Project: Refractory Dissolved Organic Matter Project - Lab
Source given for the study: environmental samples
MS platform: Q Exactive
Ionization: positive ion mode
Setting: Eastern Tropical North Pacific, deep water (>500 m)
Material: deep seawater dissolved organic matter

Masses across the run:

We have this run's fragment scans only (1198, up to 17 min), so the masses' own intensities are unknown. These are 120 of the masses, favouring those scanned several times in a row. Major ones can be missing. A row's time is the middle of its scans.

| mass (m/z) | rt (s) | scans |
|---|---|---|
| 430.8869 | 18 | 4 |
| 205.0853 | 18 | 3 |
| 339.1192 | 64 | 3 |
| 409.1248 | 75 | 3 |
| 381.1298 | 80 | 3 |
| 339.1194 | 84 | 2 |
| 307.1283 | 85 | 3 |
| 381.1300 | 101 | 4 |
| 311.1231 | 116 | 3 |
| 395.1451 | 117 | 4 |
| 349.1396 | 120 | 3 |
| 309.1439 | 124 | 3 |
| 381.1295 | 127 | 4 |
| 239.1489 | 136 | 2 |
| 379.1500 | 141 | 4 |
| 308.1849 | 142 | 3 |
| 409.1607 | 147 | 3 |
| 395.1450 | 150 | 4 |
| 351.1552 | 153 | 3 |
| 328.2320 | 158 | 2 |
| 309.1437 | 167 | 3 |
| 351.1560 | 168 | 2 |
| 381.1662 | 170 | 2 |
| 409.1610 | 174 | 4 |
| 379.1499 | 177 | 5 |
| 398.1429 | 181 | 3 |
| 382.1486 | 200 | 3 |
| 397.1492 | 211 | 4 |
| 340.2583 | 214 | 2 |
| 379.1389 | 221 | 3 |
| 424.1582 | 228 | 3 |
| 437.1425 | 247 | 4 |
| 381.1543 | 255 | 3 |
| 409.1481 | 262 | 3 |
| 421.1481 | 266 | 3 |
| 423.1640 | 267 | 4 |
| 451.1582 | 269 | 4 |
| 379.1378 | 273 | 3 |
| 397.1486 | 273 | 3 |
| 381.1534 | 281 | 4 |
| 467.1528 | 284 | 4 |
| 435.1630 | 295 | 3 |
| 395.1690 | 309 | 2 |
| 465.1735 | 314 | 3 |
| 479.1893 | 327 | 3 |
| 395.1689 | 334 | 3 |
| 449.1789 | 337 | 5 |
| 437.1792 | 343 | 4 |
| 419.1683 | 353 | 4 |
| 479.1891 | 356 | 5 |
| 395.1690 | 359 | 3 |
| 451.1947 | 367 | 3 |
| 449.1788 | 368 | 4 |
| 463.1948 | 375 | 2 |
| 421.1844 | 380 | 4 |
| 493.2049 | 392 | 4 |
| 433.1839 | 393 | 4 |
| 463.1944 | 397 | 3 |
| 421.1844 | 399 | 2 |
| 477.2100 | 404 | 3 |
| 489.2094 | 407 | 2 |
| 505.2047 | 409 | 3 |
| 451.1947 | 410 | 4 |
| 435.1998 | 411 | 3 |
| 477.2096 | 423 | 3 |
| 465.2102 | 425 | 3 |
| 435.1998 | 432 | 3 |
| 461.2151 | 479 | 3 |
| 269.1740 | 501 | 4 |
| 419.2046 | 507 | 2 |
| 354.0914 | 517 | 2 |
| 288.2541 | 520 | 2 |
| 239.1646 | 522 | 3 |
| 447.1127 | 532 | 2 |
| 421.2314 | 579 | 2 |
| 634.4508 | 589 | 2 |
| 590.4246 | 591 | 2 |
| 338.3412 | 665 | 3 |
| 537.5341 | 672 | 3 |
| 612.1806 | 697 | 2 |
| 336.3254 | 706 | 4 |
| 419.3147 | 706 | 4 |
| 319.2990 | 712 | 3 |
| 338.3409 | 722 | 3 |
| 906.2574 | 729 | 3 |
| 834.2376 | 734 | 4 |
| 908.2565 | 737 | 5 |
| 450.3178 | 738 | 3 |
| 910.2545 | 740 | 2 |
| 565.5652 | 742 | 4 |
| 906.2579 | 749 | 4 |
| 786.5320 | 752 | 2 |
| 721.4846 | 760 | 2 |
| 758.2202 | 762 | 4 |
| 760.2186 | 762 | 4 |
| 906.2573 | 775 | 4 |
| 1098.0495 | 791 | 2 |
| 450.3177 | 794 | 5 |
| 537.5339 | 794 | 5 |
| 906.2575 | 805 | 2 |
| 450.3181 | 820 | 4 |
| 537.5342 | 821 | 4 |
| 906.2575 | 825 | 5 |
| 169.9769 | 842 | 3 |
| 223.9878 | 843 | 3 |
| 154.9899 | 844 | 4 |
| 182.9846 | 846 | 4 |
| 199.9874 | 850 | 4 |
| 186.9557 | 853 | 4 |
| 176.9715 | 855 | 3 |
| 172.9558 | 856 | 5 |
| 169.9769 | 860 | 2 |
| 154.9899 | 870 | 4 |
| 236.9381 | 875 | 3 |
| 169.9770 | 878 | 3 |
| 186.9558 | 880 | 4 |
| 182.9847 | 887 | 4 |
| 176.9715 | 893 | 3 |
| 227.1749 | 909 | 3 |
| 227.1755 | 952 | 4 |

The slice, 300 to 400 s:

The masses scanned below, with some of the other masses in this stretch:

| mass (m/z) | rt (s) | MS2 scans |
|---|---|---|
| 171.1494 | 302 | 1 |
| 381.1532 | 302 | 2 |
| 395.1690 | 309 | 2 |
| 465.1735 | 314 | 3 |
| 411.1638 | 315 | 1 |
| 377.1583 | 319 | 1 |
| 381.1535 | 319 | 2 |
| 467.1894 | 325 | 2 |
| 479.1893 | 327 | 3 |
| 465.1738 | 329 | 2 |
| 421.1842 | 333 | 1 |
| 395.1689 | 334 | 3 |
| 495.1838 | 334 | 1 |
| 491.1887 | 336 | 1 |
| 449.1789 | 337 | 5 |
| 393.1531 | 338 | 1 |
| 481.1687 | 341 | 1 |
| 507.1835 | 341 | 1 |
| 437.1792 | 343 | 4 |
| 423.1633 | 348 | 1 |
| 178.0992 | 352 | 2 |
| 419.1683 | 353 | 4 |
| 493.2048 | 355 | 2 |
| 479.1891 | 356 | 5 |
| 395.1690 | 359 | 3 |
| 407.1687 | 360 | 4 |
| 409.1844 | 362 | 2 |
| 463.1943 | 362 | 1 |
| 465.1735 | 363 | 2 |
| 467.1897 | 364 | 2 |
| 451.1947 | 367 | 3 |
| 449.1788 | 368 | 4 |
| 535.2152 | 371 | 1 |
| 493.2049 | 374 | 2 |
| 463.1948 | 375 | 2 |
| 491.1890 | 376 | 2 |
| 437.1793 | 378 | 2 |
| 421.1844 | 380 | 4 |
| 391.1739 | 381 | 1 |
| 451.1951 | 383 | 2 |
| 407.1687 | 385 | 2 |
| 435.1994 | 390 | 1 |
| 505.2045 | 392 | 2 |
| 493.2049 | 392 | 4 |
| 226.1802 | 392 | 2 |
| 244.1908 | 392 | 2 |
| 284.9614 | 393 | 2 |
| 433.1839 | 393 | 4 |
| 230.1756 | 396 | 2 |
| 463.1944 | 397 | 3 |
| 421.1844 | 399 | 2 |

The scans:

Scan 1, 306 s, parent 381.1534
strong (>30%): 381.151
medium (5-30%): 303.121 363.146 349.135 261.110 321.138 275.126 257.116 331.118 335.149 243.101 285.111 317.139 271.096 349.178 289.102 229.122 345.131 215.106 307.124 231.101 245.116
Ion C19H25O8+, likely [M+H]+ of C19H24O8; structure open.
Annotated peaks:
m/z 215.106 C14H15O2+
m/z 229.122 C15H17O2+
m/z 231.101 C14H15O3+
m/z 243.101 C15H15O3+
m/z 245.116 C15H17O3+
m/z 257.116 C16H17O3+
m/z 271.096 C16H15O4+
m/z 275.126 C16H19O4+
m/z 285.111 C17H17O4+
m/z 303.121 C17H19O5+
m/z 345.131 C19H21O6+
m/z 381.151 precursor

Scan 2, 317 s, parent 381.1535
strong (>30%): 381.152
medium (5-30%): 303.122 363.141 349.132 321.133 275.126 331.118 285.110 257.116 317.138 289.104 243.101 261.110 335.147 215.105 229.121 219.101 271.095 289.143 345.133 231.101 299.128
Ion C19H25O8+, likely [M+H]+ of C19H24O8; structure open.
Annotated peaks:
m/z 215.105 C14H15O2+
m/z 219.101 C13H15O3+
m/z 229.121 C15H17O2+
m/z 231.101 C14H15O3+
m/z 243.101 C15H15O3+
m/z 257.116 C16H17O3+
m/z 271.095 C16H15O4+
m/z 275.126 C16H19O4+
m/z 285.110 C17H17O4+
m/z 289.143 C17H21O4+
m/z 299.128 C18H19O4+
m/z 303.122 C17H19O5+
m/z 317.138 C18H21O5+
m/z 321.133 C17H21O6+
m/z 335.147 C18H23O6+
m/z 345.133 C19H21O6+
m/z 363.141 C19H23O7+
m/z 381.152 precursor

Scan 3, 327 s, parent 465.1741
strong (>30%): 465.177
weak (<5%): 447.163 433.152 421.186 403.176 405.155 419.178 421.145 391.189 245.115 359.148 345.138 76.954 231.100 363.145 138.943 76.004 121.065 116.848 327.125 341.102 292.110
Neutral losses: H2O to 447.163. Fragments with one fitting formula: 121.065 C8H9O+. Formula: undetermined. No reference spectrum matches.

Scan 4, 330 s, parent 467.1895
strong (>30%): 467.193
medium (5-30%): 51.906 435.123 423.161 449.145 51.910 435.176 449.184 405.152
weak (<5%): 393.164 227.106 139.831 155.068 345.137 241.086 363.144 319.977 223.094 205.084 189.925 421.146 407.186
Neutral losses: C2H6O to 421.146. Formula: undetermined. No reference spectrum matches.

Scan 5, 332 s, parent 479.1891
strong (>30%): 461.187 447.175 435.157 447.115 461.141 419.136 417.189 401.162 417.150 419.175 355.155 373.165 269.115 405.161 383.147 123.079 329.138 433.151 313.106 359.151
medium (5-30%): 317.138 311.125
The ion is C24H31O10+. This scan alone may not settle the call.

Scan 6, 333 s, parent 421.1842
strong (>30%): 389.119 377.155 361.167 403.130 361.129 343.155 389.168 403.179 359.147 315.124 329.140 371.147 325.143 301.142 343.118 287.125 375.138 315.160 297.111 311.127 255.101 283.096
Ion C22H29O8+, likely [M+H]+ of C22H28O8; structure open.

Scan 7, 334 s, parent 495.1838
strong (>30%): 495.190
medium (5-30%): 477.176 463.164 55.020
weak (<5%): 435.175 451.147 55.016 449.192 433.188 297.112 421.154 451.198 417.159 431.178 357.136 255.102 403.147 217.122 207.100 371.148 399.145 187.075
Formula: undetermined. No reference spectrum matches.

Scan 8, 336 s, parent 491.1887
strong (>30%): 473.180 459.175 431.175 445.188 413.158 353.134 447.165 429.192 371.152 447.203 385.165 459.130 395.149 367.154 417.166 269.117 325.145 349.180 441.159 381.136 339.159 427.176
Tentative composition C25H31O10+. This scan alone may not settle the call.

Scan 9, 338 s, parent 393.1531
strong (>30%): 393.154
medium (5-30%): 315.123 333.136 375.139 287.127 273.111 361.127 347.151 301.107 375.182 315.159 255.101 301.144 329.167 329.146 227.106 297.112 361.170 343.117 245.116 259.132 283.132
Ion C20H25O8+, likely [M+H]+ of C20H24O8; structure open.
Annotated peaks:
m/z 227.106 C15H15O2+
m/z 245.116 C15H17O3+
m/z 255.101 C16H15O3+
m/z 259.132 C16H19O3+
m/z 273.111 C16H17O4+
m/z 283.132 C18H19O3+
m/z 287.127 C17H19O4+
m/z 297.112 C18H17O4+
m/z 301.107 C17H17O5+
m/z 315.123 C18H19O5+
m/z 315.159 C19H23O4+
m/z 343.117 C19H19O6+
m/z 361.127 C19H21O7+
m/z 393.154 precursor

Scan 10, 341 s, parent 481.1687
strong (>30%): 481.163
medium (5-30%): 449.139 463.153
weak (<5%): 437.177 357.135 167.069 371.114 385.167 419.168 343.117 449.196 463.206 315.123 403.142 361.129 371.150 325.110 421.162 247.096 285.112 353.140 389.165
Neutral losses: CO2 to 437.177. Formula: undetermined. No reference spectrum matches.

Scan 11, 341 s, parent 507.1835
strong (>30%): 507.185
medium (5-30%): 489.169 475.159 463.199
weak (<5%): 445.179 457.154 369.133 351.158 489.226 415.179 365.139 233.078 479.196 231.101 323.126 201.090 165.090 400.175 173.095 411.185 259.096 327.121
Neutral losses: C6H12O6 to 327.121. Formula: undetermined. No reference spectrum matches.

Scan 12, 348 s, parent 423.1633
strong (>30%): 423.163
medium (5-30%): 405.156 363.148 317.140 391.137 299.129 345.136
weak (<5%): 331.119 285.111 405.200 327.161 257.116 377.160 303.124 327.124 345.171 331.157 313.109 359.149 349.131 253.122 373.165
Tentative composition C21H27O9+.

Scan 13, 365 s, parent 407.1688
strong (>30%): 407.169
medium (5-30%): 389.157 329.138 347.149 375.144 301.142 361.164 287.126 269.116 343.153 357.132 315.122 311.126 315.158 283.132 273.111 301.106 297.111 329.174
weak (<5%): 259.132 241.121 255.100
Tentative composition C21H27O8+.
Annotated peaks:
m/z 241.121 C16H17O2+
m/z 255.100 C16H15O3+
m/z 259.132 C16H19O3+
m/z 269.116 C17H17O3+
m/z 273.111 C16H17O4+
m/z 283.132 C18H19O3+
m/z 287.126 C17H19O4+
m/z 297.111 C18H17O4+
m/z 301.106 C17H17O5+
m/z 301.142 C18H21O4+
m/z 311.126 C19H19O4+
m/z 315.122 C18H19O5+
m/z 315.158 C19H23O4+
m/z 329.138 C19H21O5+
m/z 329.174 C20H25O4+
m/z 343.153 C20H23O5+
m/z 347.149 C19H23O6+
m/z 357.132 C20H21O6+
m/z 361.164 C20H25O6+
m/z 389.157 C21H25O7+
m/z 407.169 precursor

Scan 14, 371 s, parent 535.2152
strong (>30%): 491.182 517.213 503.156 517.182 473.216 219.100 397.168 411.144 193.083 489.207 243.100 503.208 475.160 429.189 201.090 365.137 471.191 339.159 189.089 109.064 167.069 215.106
Tentative composition C27H35O11+.
Annotated peaks:
m/z 109.064 C7H9O+
m/z 167.069 C9H11O3+
m/z 189.089 C12H13O2+
m/z 201.090 C13H13O2+
m/z 215.106 C14H15O2+
m/z 219.100 C13H15O3+
m/z 243.100 C15H15O3+
m/z 339.159 C21H23O4+
m/z 397.168 C16H29O11+
m/z 429.189 C24H29O7+
m/z 473.216 C26H33O8+

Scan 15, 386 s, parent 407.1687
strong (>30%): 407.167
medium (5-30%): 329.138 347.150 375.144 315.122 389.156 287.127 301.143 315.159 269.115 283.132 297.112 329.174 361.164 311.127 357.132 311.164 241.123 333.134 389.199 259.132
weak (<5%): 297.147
Ion C21H27O8+, likely [M+H]+ of C21H26O8; structure open.
Annotated peaks:
m/z 259.132 C16H19O3+
m/z 269.115 C17H17O3+
m/z 283.132 C18H19O3+
m/z 287.127 C17H19O4+
m/z 297.112 C18H17O4+
m/z 297.147 C19H21O3+
m/z 301.143 C18H21O4+
m/z 311.127 C19H19O4+
m/z 311.164 C20H23O3+
m/z 315.122 C18H19O5+
m/z 315.159 C19H23O4+
m/z 329.138 C19H21O5+
m/z 329.174 C20H25O4+
m/z 357.132 C20H21O6+
m/z 361.164 C20H25O6+
m/z 407.167 precursor

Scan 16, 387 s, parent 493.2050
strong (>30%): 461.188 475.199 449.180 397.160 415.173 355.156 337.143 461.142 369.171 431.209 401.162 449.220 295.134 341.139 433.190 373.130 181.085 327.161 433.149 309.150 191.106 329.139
Tentative composition C25H33O10+. This scan alone may not settle the call.

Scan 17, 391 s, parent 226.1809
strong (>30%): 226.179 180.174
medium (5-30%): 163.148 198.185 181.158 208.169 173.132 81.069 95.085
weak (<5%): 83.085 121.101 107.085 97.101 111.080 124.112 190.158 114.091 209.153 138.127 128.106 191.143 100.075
The ion is C13H24NO2+.
Annotated peaks:
m/z 81.069 C6H9+
m/z 83.085 C6H11+
m/z 95.085 C7H11+
m/z 97.101 C7H13+
m/z 100.075 C5H10NO+
m/z 107.085 C8H11+
m/z 111.080 C7H11O+
m/z 114.091 C6H12NO+
m/z 121.101 C9H13+
m/z 124.112 C8H14N+
m/z 128.106 C7H14NO+
m/z 138.127 C9H16N+
m/z 163.148 C12H19+
m/z 173.132 C13H17+
m/z 180.174 C12H22N+
m/z 181.158 C12H21O+
m/z 190.158 C13H20N+
m/z 191.143 C13H19O+
m/z 198.185 C12H24NO+
m/z 208.169 C13H22NO+
m/z 209.153 C13H21O2+
m/z 226.179 precursor

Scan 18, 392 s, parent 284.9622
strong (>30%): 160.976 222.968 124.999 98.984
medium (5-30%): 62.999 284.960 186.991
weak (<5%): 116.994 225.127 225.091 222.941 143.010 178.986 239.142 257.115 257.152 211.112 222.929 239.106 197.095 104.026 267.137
Tris(2-chloroethyl) phosphate, O=P(OCCCl)(OCCCl)OCCCl; C6H12Cl3O4P, [M+H]+. No standard was run. Likely class: Organic phosphoric acids and derivatives.
Ranked candidates for C6H12Cl3O4P [M+H]+:
Tris(2-chloroethyl) phosphate, O=P(OCCCl)(OCCCl)OCCCl 0.98
something else 0.02

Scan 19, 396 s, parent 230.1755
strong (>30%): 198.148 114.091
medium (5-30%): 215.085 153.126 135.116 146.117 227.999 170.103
Ion C12H24NO3+, likely [M+H]+ of C12H23NO3; structure open.
Ranked candidates for C12H23NO3 [M+H]+:
methyl 6-(pentanoylamino)hexanoate, CCCCC(=O)NCCCCCC(=O)OC 0.13
methyl 6-(3-methylbutanoylamino)hexanoate, COC(=O)CCCCCNC(=O)CC(C)C 0.09
something else 0.78
Annotated peaks:
m/z 114.091 C6H12NO+
m/z 135.116 C10H15+
m/z 146.117 C7H16NO2+
m/z 153.126 C10H17O+
m/z 198.148 C11H20NO2+

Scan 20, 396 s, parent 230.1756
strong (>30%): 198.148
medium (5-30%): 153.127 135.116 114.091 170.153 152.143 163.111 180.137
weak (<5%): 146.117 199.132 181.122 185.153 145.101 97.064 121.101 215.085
Ion C12H24NO3+, likely [M+H]+ of C12H23NO3; structure open. Likely class: Fatty Acyls.
Annotated peaks:
m/z 114.091 C6H12NO+
m/z 135.116 C10H15+
m/z 152.143 C10H18N+
m/z 153.127 C10H17O+
m/z 163.111 C11H15O+
m/z 170.153 C10H20NO+
m/z 180.137 C11H18NO+
m/z 198.148 C11H20NO2+

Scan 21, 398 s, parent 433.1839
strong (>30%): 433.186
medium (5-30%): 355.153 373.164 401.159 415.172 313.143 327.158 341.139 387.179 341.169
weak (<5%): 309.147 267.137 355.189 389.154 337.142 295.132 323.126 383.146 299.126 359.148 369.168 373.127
Tentative composition C23H29O8+.
Annotated peaks:
m/z 267.137 C18H19O2+
m/z 295.132 C19H19O3+
m/z 299.126 C18H19O4+
m/z 309.147 C20H21O3+
m/z 313.143 C19H21O4+
m/z 323.126 C20H19O4+
m/z 327.158 C20H23O4+
m/z 337.142 C21H21O4+
m/z 355.153 C21H23O5+
m/z 355.189 C22H27O4+
m/z 359.148 C20H23O6+
m/z 369.168 C22H25O5+
m/z 373.127 C20H21O7+
m/z 373.164 C21H25O6+
m/z 383.146 C22H23O6+
m/z 387.179 C22H27O6+
m/z 401.159 C22H25O7+
m/z 415.172 C23H27O7+
m/z 433.186 precursor

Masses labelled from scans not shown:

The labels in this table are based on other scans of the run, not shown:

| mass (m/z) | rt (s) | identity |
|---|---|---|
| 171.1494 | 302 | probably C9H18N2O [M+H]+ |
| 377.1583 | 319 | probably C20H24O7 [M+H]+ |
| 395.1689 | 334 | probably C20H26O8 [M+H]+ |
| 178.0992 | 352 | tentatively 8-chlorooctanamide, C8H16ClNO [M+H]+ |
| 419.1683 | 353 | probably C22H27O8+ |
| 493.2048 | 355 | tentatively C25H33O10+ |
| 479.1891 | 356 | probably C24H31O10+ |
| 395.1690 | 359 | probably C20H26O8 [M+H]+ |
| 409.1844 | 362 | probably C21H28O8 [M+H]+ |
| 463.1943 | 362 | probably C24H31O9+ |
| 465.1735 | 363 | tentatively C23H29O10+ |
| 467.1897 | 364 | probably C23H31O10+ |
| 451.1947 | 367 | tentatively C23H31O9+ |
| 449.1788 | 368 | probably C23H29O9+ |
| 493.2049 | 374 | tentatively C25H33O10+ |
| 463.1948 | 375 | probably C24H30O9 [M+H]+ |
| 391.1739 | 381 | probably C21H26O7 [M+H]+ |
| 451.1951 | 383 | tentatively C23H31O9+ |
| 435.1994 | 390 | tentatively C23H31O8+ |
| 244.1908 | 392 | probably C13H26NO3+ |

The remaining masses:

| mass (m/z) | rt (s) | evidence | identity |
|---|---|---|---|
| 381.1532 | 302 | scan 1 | probably C19H24O8 [M+H]+ |
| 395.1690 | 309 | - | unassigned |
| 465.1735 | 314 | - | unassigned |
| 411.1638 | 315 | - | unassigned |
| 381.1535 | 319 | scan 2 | probably C19H24O8 [M+H]+ |
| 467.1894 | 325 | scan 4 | unassigned |
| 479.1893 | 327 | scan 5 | probably C24H31O10+ |
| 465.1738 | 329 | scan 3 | unassigned |
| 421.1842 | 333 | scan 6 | probably C22H28O8 [M+H]+ |
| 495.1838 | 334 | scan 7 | unassigned |
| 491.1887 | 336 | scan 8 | tentatively C25H31O10+ |
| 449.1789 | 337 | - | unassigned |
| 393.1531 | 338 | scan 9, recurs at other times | probably C20H24O8 [M+H]+ (perhaps background, or a peak's tail) |
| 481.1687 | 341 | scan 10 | unassigned |
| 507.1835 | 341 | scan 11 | unassigned |
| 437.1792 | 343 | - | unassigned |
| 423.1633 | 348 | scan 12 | tentatively C21H27O9+ |
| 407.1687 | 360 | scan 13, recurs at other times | tentatively C21H27O8+ (perhaps background, or a peak's tail) |
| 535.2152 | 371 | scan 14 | tentatively C27H35O11+ |
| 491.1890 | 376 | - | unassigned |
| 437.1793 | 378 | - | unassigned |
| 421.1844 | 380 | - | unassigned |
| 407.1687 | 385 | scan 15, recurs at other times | probably C21H26O8 [M+H]+ (perhaps background, or a peak's tail) |
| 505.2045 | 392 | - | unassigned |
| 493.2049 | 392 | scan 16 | tentatively C25H33O10+ |
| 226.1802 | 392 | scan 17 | C13H24NO2+ |
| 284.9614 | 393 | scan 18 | Tris(2-chloroethyl) phosphate, C6H12Cl3O4P [M+H]+, usually a lab contaminant |
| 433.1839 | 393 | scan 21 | tentatively C23H29O8+ |
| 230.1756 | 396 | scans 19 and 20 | probably C12H23NO3 [M+H]+ |
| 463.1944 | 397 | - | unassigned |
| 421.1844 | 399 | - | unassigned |